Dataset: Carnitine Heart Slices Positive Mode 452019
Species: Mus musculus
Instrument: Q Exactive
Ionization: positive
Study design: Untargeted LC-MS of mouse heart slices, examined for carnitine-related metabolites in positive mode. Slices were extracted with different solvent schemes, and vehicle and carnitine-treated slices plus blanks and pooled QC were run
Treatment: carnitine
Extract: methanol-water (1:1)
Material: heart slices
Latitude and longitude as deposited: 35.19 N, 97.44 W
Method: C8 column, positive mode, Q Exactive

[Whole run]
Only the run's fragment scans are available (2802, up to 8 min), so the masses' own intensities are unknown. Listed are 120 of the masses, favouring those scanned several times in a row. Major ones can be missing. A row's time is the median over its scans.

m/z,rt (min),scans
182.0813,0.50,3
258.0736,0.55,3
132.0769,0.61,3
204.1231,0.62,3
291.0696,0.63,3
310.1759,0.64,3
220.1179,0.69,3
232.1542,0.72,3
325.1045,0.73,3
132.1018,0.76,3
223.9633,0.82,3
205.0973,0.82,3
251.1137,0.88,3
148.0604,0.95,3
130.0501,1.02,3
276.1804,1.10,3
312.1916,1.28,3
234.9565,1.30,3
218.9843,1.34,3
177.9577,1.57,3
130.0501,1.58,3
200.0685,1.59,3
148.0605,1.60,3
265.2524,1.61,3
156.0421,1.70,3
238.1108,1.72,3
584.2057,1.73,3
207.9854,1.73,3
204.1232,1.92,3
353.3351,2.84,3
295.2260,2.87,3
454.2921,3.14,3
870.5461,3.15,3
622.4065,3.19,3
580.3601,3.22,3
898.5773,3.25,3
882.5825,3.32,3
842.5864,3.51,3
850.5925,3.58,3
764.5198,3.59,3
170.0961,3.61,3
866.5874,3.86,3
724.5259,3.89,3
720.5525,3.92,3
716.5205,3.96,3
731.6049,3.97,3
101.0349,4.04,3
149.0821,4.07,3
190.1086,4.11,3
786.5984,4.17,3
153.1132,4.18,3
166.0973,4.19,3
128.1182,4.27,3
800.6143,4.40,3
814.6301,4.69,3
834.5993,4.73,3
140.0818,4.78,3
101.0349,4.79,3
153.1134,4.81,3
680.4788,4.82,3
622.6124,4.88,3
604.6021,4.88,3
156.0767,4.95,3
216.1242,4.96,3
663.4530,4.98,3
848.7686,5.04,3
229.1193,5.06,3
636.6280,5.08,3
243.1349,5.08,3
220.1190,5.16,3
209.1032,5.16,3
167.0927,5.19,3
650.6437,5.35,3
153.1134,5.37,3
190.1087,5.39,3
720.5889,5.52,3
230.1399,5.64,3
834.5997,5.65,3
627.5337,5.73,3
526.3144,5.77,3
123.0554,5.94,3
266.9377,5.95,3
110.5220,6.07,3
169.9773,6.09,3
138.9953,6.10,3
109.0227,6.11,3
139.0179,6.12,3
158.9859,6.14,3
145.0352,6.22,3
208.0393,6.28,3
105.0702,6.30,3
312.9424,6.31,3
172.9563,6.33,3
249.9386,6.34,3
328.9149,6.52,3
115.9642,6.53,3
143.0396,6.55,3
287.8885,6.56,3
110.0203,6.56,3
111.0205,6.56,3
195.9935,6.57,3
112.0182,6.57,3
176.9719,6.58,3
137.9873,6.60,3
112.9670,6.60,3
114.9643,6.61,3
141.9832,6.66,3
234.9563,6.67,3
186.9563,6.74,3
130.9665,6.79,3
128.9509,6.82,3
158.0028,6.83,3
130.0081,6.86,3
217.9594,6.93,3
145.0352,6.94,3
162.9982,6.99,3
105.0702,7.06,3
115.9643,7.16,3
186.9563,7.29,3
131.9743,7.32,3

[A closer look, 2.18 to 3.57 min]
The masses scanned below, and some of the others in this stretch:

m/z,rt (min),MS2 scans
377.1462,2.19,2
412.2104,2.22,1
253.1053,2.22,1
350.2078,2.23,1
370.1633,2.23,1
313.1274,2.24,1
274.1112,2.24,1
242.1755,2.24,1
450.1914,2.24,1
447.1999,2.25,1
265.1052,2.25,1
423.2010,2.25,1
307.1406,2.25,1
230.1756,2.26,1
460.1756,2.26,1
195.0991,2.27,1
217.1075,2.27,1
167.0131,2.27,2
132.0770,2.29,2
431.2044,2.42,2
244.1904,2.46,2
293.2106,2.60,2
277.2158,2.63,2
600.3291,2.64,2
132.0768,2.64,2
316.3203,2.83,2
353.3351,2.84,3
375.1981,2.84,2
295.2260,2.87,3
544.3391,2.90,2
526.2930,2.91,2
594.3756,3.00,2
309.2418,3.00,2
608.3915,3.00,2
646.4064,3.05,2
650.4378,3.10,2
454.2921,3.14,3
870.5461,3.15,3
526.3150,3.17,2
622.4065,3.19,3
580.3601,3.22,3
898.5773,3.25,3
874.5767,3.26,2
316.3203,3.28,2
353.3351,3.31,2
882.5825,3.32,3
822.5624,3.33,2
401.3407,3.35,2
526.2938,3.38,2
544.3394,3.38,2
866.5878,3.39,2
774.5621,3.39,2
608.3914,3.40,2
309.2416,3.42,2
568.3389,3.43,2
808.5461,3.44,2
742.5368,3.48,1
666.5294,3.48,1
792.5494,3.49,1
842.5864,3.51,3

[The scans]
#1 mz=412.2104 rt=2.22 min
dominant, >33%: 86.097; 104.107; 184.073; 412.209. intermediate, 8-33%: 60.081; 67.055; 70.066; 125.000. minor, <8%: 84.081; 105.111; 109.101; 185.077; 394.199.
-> A weak lead: LPC 9:1;O, C17H34NO8P, [M+H]+. Estimated probability 0.75.
Peak assignments: 60.081: C3H10N+; 67.055: C5H7+; 70.066: C4H8N+; 84.081: C5H10N+; 86.097: C5H12N+; 104.107: C5H14NO+; 109.101: C8H13+; 125.000: C2H6O4P+; 184.073: C5H15NO4P+; 394.199: C17H33NO7P+; 412.209: C17H35NO8P+ (precursor)

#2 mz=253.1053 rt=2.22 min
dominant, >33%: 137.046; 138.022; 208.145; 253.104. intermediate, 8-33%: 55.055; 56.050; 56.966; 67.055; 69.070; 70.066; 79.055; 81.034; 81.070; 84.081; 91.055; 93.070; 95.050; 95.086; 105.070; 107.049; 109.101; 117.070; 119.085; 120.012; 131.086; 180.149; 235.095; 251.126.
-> Neutral losses: H2O to 235.095. Fragments with one fitting formula: 131.086 C10H11+, 119.085 C9H11+, 117.070 C9H9+, 109.101 C8H13+, 95.086 C7H11+, 95.050 C6H7O+, 93.070 C7H9+, 91.055 C7H7+, 84.081 C5H10N+, 81.070 C6H9+, 81.034 C5H5O+, 79.055 C6H7+, 70.066 C4H8N+, 69.070 C5H9+, 67.055 C5H7+, 56.050 C3H6N+, 55.055 C4H7+. Commonly read as 91.055 (benzyl or tropylium), 84.081 (lysine or pipecolate immonium), though other structures fit.

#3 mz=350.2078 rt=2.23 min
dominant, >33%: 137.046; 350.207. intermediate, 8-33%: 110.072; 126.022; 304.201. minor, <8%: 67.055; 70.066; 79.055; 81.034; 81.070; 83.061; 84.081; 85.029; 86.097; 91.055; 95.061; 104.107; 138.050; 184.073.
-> Fragments with one fitting formula: 110.072 C5H8N3+, 104.107 C5H14NO+, 95.061 C5H7N2+, 86.097 C5H12N+, 85.029 C4H5O2+, 83.061 C4H7N2+, 81.034 C5H5O+, 79.055 C6H7+, 70.066 C4H8N+, 67.055 C5H7+. Commonly read as 110.072 (histidine immonium), though other structures fit.

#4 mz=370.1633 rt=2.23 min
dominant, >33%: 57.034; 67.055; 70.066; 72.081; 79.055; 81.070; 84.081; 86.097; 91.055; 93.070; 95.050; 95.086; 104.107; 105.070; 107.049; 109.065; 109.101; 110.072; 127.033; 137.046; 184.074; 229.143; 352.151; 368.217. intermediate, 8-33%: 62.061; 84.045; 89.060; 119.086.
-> Tentative composition C14H29NO8P+. This scan alone may not settle the call. Estimated probability 0.88.
Peak assignments: 57.034: C3H5O+; 62.061: C2H8NO+; 67.055: C5H7+; 70.066: C4H8N+; 72.081: C4H10N+; 79.055: C6H7+; 81.070: C6H9+; 84.045: C4H6NO+; 84.081: C5H10N+; 86.097: C5H12N+; 89.060: C4H9O2+; 91.055: C7H7+; 93.070: C7H9+; 95.050: C6H7O+; 95.086: C7H11+; 104.107: C5H14NO+; 105.070: C8H9+; 107.049: C7H7O+; 109.065: C7H9O+; 109.101: C8H13+; 119.086: C9H11+; 137.046: C4H9O5+; 184.074: C5H15NO4P+; 229.143: C12H21O4+

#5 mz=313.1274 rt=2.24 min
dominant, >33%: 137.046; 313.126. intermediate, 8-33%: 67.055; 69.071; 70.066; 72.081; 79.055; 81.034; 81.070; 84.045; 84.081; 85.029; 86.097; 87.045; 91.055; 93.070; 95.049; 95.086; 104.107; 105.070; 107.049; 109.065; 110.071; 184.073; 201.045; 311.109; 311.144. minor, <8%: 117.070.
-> Fragments with one fitting formula: 117.070 C9H9+, 110.071 C5H8N3+, 109.065 C7H9O+, 107.049 C7H7O+, 105.070 C8H9+, 104.107 C5H14NO+, 95.086 C7H11+, 95.049 C6H7O+, 93.070 C7H9+, 91.055 C7H7+, 87.045 C4H7O2+, 86.097 C5H12N+, 85.029 C4H5O2+, 84.081 C5H10N+, 84.045 C4H6NO+, 81.070 C6H9+, 81.034 C5H5O+, 79.055 C6H7+, 72.081 C4H10N+, 70.066 C4H8N+, 69.071 C5H9+, 67.055 C5H7+. Commonly read as 110.071 (histidine immonium), 104.107 (choline), 91.055 (benzyl or tropylium), though other structures fit.

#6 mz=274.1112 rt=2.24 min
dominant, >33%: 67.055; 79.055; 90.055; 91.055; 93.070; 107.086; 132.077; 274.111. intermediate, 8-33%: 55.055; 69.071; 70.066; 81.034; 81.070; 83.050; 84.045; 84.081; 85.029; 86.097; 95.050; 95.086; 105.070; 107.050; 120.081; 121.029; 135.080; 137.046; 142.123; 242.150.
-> Fragments with one fitting formula: 120.081 C8H10N+, 107.086 C8H11+, 107.050 C7H7O+, 105.070 C8H9+, 95.086 C7H11+, 95.050 C6H7O+, 93.070 C7H9+, 91.055 C7H7+, 90.055 C3H8NO2+, 86.097 C5H12N+, 85.029 C4H5O2+, 84.081 C5H10N+, 84.045 C4H6NO+, 83.050 C5H7O+, 81.070 C6H9+, 81.034 C5H5O+, 79.055 C6H7+, 70.066 C4H8N+, 69.071 C5H9+, 67.055 C5H7+, 55.055 C4H7+. Commonly read as 120.081 (phenylalanine immonium), 91.055 (benzyl or tropylium), 86.097 (leucine or isoleucine immonium), though other structures fit.

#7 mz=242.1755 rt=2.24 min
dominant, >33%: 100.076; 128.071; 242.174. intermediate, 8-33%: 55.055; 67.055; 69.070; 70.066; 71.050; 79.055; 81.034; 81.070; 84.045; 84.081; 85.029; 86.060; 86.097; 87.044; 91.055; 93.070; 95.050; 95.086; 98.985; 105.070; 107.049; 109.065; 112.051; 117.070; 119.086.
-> Tentative composition C13H24NO3+. This scan alone may not settle the call. Estimated probability 0.79.
Peak assignments: 55.055: C4H7+; 67.055: C5H7+; 69.070: C5H9+; 70.066: C4H8N+; 71.050: C4H7O+; 79.055: C6H7+; 81.034: C5H5O+; 81.070: C6H9+; 84.045: C4H6NO+; 84.081: C5H10N+; 85.029: C4H5O2+; 86.060: C4H8NO+; 86.097: C5H12N+; 87.044: C4H7O2+; 91.055: C7H7+; 93.070: C7H9+; 95.050: C6H7O+; 95.086: C7H11+; 100.076: C5H10NO+; 105.070: C8H9+; 107.049: C7H7O+; 109.065: C7H9O+; 117.070: C9H9+; 119.086: C9H11+; 128.071: C6H10NO2+; 242.174: C13H24NO3+ (precursor)

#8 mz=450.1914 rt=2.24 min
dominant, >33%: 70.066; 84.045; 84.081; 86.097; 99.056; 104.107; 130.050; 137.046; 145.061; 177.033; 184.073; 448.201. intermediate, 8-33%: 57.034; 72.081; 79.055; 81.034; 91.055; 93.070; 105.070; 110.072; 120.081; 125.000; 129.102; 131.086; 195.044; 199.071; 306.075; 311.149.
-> Fragments with one fitting formula: 145.061 C5H9N2O3+, 131.086 C10H11+, 130.050 C5H8NO3+, 120.081 C8H10N+, 110.072 C5H8N3+, 105.070 C8H9+, 104.107 C5H14NO+, 99.056 C4H7N2O+, 93.070 C7H9+, 91.055 C7H7+, 86.097 C5H12N+, 84.081 C5H10N+, 84.045 C4H6NO+, 81.034 C5H5O+, 79.055 C6H7+, 72.081 C4H10N+, 70.066 C4H8N+, 57.034 C3H5O+. Commonly read as 120.081 (phenylalanine immonium), 110.072 (histidine immonium), 104.107 (choline), though other structures fit.

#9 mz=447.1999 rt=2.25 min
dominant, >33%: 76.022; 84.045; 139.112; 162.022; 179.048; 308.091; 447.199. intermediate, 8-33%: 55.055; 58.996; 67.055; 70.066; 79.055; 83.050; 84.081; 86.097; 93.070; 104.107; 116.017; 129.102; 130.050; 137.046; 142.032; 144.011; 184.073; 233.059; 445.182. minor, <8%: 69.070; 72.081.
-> Fragments with one fitting formula: 130.050 C5H8NO3+, 104.107 C5H14NO+, 93.070 C7H9+, 86.097 C5H12N+, 84.081 C5H10N+, 84.045 C4H6NO+, 83.050 C5H7O+, 79.055 C6H7+, 72.081 C4H10N+, 70.066 C4H8N+, 69.070 C5H9+, 67.055 C5H7+, 55.055 C4H7+. Commonly read as 84.081 (lysine or pipecolate immonium), 84.045 (glutamate or glutamine fragment), 70.066 (proline immonium), though other structures fit.

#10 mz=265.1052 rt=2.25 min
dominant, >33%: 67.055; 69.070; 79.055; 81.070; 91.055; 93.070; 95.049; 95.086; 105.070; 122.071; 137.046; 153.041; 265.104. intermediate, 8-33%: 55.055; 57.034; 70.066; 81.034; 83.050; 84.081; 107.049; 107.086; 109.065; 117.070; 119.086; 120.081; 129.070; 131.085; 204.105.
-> Fragments with one fitting formula: 131.085 C10H11+, 129.070 C10H9+, 122.071 C6H8N3+, 120.081 C8H10N+, 119.086 C9H11+, 117.070 C9H9+, 109.065 C7H9O+, 107.086 C8H11+, 107.049 C7H7O+, 105.070 C8H9+, 95.086 C7H11+, 95.049 C6H7O+, 93.070 C7H9+, 91.055 C7H7+, 84.081 C5H10N+, 83.050 C5H7O+, 81.070 C6H9+, 81.034 C5H5O+, 79.055 C6H7+, 70.066 C4H8N+, 69.070 C5H9+, 67.055 C5H7+, 57.034 C3H5O+, 55.055 C4H7+. Commonly read as 120.081 (phenylalanine immonium), 91.055 (benzyl or tropylium), 84.081 (lysine or pipecolate immonium), though other structures fit.

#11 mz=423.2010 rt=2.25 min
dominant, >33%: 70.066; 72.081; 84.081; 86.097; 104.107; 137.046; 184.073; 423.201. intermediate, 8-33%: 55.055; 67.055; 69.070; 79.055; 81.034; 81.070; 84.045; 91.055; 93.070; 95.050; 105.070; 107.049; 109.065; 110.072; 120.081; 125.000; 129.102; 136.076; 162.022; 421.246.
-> Fragments with one fitting formula: 120.081 C8H10N+, 110.072 C5H8N3+, 109.065 C7H9O+, 107.049 C7H7O+, 105.070 C8H9+, 104.107 C5H14NO+, 95.050 C6H7O+, 93.070 C7H9+, 91.055 C7H7+, 86.097 C5H12N+, 84.081 C5H10N+, 84.045 C4H6NO+, 81.070 C6H9+, 81.034 C5H5O+, 79.055 C6H7+, 72.081 C4H10N+, 70.066 C4H8N+, 69.070 C5H9+, 67.055 C5H7+, 55.055 C4H7+. Commonly read as 120.081 (phenylalanine immonium), 110.072 (histidine immonium), 104.107 (choline), though other structures fit.

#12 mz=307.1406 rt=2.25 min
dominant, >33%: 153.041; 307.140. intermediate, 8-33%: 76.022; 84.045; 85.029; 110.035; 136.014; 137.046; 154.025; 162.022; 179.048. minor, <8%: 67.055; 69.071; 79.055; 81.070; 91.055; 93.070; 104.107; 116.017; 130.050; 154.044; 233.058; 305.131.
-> Fragments with one fitting formula: 130.050 C5H8NO3+, 110.035 C4H4N3O+, 104.107 C5H14NO+, 85.029 C4H5O2+, 84.045 C4H6NO+, 69.071 C5H9+, 67.055 C5H7+. Commonly read as 84.045 (glutamate or glutamine fragment), though other structures fit.

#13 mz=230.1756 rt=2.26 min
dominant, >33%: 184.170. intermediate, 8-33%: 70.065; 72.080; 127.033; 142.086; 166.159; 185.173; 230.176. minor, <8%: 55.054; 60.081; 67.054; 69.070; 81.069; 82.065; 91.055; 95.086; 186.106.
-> C12H24NO3+; most likely C12H23NO3 as [M+H]+. No structure assigned. Estimated probability 0.82. Likely class: Carboxylic acids and derivatives.
Peak assignments: 55.054: C4H7+; 60.081: C3H10N+; 67.054: C5H7+; 69.070: C5H9+; 70.065: C4H8N+; 72.080: C4H10N+; 81.069: C6H9+; 82.065: C5H8N+; 91.055: C7H7+; 95.086: C7H11+; 142.086: C7H12NO2+; 166.159: C11H20N+; 184.170: C11H22NO+; 230.176: C12H24NO3+ (precursor)

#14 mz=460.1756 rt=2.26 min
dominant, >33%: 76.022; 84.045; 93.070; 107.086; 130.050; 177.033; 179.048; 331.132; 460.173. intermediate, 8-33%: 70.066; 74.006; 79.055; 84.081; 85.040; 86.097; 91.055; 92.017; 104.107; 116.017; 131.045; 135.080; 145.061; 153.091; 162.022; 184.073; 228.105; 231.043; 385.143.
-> Tentative composition C19H30N3O8S+. Estimated probability 0.59.
Peak assignments: 70.066: C4H8N+; 74.006: C2H4NS+; 76.022: C2H6NS+; 79.055: C6H7+; 84.045: C4H6NO+; 84.081: C5H10N+; 85.040: C3H5N2O+; 86.097: C5H12N+; 91.055: C7H7+; 92.017: C2H6NOS+; 93.070: C7H9+; 104.107: C5H14NO+; 107.086: C8H11+; 116.017: C4H6NOS+; 130.050: C5H8NO3+; 131.045: C4H7N2O3+; 135.080: C9H11O+; 145.061: C5H9N2O3+; 153.091: C9H13O2+; 162.022: C5H8NO3S+; 228.105: C11H18NO2S+; 385.143: C17H25N2O6S+; 460.173: C19H30N3O8S+ (precursor)
Chance of each structure for C19H29N3O8S [M+H]+: CCC=CC=CC(CC(=O)O)SCC(NC(=O)CCC(N)C(=O)O)C(=O)NCC(=O)O (in silico) (18%); none of these (82%)

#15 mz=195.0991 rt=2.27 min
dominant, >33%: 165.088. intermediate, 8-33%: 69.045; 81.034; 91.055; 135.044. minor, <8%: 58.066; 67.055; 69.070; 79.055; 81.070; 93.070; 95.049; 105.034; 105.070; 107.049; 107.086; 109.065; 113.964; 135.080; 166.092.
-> Tentative composition C9H16NaO3+. This spectrum alone may not be enough to confirm it. Estimated probability 0.72.
Peak assignments: 67.055: C5H7+; 69.070: C5H9+; 79.055: C6H7+; 81.034: C5H5O+; 81.070: C6H9+; 91.055: C7H7+; 93.070: C7H9+; 95.049: C6H7O+; 105.070: C8H9+; 107.049: C7H7O+; 107.086: C8H11+; 109.065: C7H9O+; 135.080: C9H11O+; 165.088: C8H14NaO2+

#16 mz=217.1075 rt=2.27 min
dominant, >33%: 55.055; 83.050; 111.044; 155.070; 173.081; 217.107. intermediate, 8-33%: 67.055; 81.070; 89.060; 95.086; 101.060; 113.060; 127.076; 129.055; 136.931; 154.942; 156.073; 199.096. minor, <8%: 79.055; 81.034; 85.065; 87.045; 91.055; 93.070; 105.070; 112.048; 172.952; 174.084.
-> Tentatively Lactone G (AA-DEG), O=C1CCCCC(=O)OCCOCCO1 or a related isomer (C10H16O5, [M+H]+). Estimated probability 0.52.
Peak assignments: 55.055: C4H7+; 67.055: C5H7+; 79.055: C6H7+; 81.034: C5H5O+; 81.070: C6H9+; 83.050: C5H7O+; 85.065: C5H9O+; 87.045: C4H7O2+; 89.060: C4H9O2+; 91.055: C7H7+; 93.070: C7H9+; 95.086: C7H11+; 101.060: C5H9O2+; 105.070: C8H9+; 111.044: C6H7O2+; 113.060: C6H9O2+; 127.076: C7H11O2+; 129.055: C6H9O3+; 155.070: C8H11O3+; 173.081: C8H13O4+; 199.096: C10H15O4+; 217.107: C10H17O5+ (precursor)
Chance of each structure: Lactone G (AA-DEG), O=C1CCCCC(=O)OCCOCCO1 as [M+H]+ (30%); bis(2-hydroxyethyl) hexanedioate, O=C(CCCCC(=O)OCCO)OCCO as [M+H-H2O]+ (21%); none of these (49%)

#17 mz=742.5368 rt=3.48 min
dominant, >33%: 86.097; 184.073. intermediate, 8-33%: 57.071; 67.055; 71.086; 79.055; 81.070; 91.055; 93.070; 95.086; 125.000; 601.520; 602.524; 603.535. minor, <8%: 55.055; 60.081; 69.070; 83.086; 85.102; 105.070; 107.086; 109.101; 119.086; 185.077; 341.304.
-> Tentative composition C39H78NNaO8P+. Another ion of the same compound would help confirm this. Estimated probability 0.81.
Peak assignments: 55.055: C4H7+; 57.071: C4H9+; 60.081: C3H10N+; 67.055: C5H7+; 69.070: C5H9+; 71.086: C5H11+; 79.055: C6H7+; 81.070: C6H9+; 83.086: C6H11+; 85.102: C6H13+; 86.097: C5H12N+; 91.055: C7H7+; 93.070: C7H9+; 95.086: C7H11+; 105.070: C8H9+; 107.086: C8H11+; 109.101: C8H13+; 119.086: C9H11+; 601.520: C37H70NaO4+; 603.535: C37H72NaO4+

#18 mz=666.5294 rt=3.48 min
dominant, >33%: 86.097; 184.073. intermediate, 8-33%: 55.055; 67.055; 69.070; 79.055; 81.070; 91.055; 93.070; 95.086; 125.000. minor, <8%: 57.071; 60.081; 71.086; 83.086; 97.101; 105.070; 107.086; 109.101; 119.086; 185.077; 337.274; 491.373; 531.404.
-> Fragments with one fitting formula: 109.101 C8H13+, 107.086 C8H11+, 105.070 C8H9+, 95.086 C7H11+, 93.070 C7H9+, 91.055 C7H7+, 86.097 C5H12N+, 83.086 C6H11+, 81.070 C6H9+, 79.055 C6H7+, 71.086 C5H11+, 69.070 C5H9+, 67.055 C5H7+, 60.081 C3H10N+, 57.071 C4H9+, 55.055 C4H7+.

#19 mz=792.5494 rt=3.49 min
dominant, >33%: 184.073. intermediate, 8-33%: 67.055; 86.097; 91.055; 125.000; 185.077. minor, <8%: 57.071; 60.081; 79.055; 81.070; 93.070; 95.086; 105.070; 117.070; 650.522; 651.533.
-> Tentative composition C45H79NO8P+. Estimated probability 0.85. Likely class: Glycerophospholipids.
Peak assignments: 57.071: C4H9+; 60.081: C3H10N+; 67.055: C5H7+; 79.055: C6H7+; 81.070: C6H9+; 86.097: C5H12N+; 91.055: C7H7+; 93.070: C7H9+; 95.086: C7H11+; 105.070: C8H9+; 117.070: C9H9+; 125.000: C2H6O4P+; 184.073: C5H15NO4P+

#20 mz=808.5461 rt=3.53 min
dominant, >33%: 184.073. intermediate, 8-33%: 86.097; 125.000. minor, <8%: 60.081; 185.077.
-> Tentative composition C45H79NO9P+.
Peak assignments: 60.081: C3H10N+; 86.097: C5H12N+; 125.000: C2H6O4P+; 184.073: C5H15NO4P+

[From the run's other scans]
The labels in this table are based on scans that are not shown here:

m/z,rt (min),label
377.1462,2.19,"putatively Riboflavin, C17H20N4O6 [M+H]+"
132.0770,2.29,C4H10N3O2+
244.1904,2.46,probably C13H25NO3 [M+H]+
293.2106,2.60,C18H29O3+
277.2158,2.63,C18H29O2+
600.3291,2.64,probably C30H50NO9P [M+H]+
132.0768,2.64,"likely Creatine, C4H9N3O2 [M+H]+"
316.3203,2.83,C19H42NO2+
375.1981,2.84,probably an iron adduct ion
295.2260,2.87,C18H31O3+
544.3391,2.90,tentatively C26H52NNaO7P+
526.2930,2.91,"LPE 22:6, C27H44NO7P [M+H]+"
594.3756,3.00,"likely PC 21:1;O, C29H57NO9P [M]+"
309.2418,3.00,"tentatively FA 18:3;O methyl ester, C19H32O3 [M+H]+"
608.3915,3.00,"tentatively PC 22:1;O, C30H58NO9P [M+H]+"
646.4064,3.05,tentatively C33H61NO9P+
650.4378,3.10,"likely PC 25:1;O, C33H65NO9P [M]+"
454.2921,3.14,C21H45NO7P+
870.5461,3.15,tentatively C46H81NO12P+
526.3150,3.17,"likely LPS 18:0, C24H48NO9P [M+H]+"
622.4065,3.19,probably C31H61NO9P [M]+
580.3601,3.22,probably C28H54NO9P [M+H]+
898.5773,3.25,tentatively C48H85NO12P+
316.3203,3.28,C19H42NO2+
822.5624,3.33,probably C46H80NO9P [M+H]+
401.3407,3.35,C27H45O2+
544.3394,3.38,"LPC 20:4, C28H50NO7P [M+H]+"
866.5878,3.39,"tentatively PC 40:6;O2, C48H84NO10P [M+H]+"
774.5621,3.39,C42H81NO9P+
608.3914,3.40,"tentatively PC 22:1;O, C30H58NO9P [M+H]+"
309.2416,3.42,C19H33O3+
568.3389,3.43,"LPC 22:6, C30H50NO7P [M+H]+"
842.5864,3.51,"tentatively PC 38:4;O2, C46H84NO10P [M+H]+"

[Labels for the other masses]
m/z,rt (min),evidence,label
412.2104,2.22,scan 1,"tentatively LPC 9:1;O, C17H34NO8P [M+H]+"
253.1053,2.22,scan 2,no label
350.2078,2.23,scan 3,no label
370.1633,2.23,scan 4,tentatively C14H29NO8P+
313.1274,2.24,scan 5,no label
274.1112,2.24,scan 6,no label
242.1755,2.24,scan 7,tentatively C13H24NO3+
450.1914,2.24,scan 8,no label
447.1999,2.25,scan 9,no label
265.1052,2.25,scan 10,no label
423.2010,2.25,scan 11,no label
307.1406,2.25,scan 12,no label
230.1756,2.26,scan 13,probably C12H23NO3 [M+H]+
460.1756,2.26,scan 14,tentatively C19H30N3O8S+
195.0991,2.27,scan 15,tentatively C9H16NaO3+
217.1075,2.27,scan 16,"tentatively Lactone G (AA-DEG) or an isomer, C10H16O5 [M+H]+, usually a lab contaminant"
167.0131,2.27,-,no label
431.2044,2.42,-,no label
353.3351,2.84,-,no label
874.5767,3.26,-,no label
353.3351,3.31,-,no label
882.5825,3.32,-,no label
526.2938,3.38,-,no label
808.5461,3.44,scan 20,tentatively C45H79NO9P+
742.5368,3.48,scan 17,tentatively C39H78NNaO8P+
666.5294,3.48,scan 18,no label
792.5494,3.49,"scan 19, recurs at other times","tentatively C45H79NO8P+ (perhaps background, or a peak's tail)"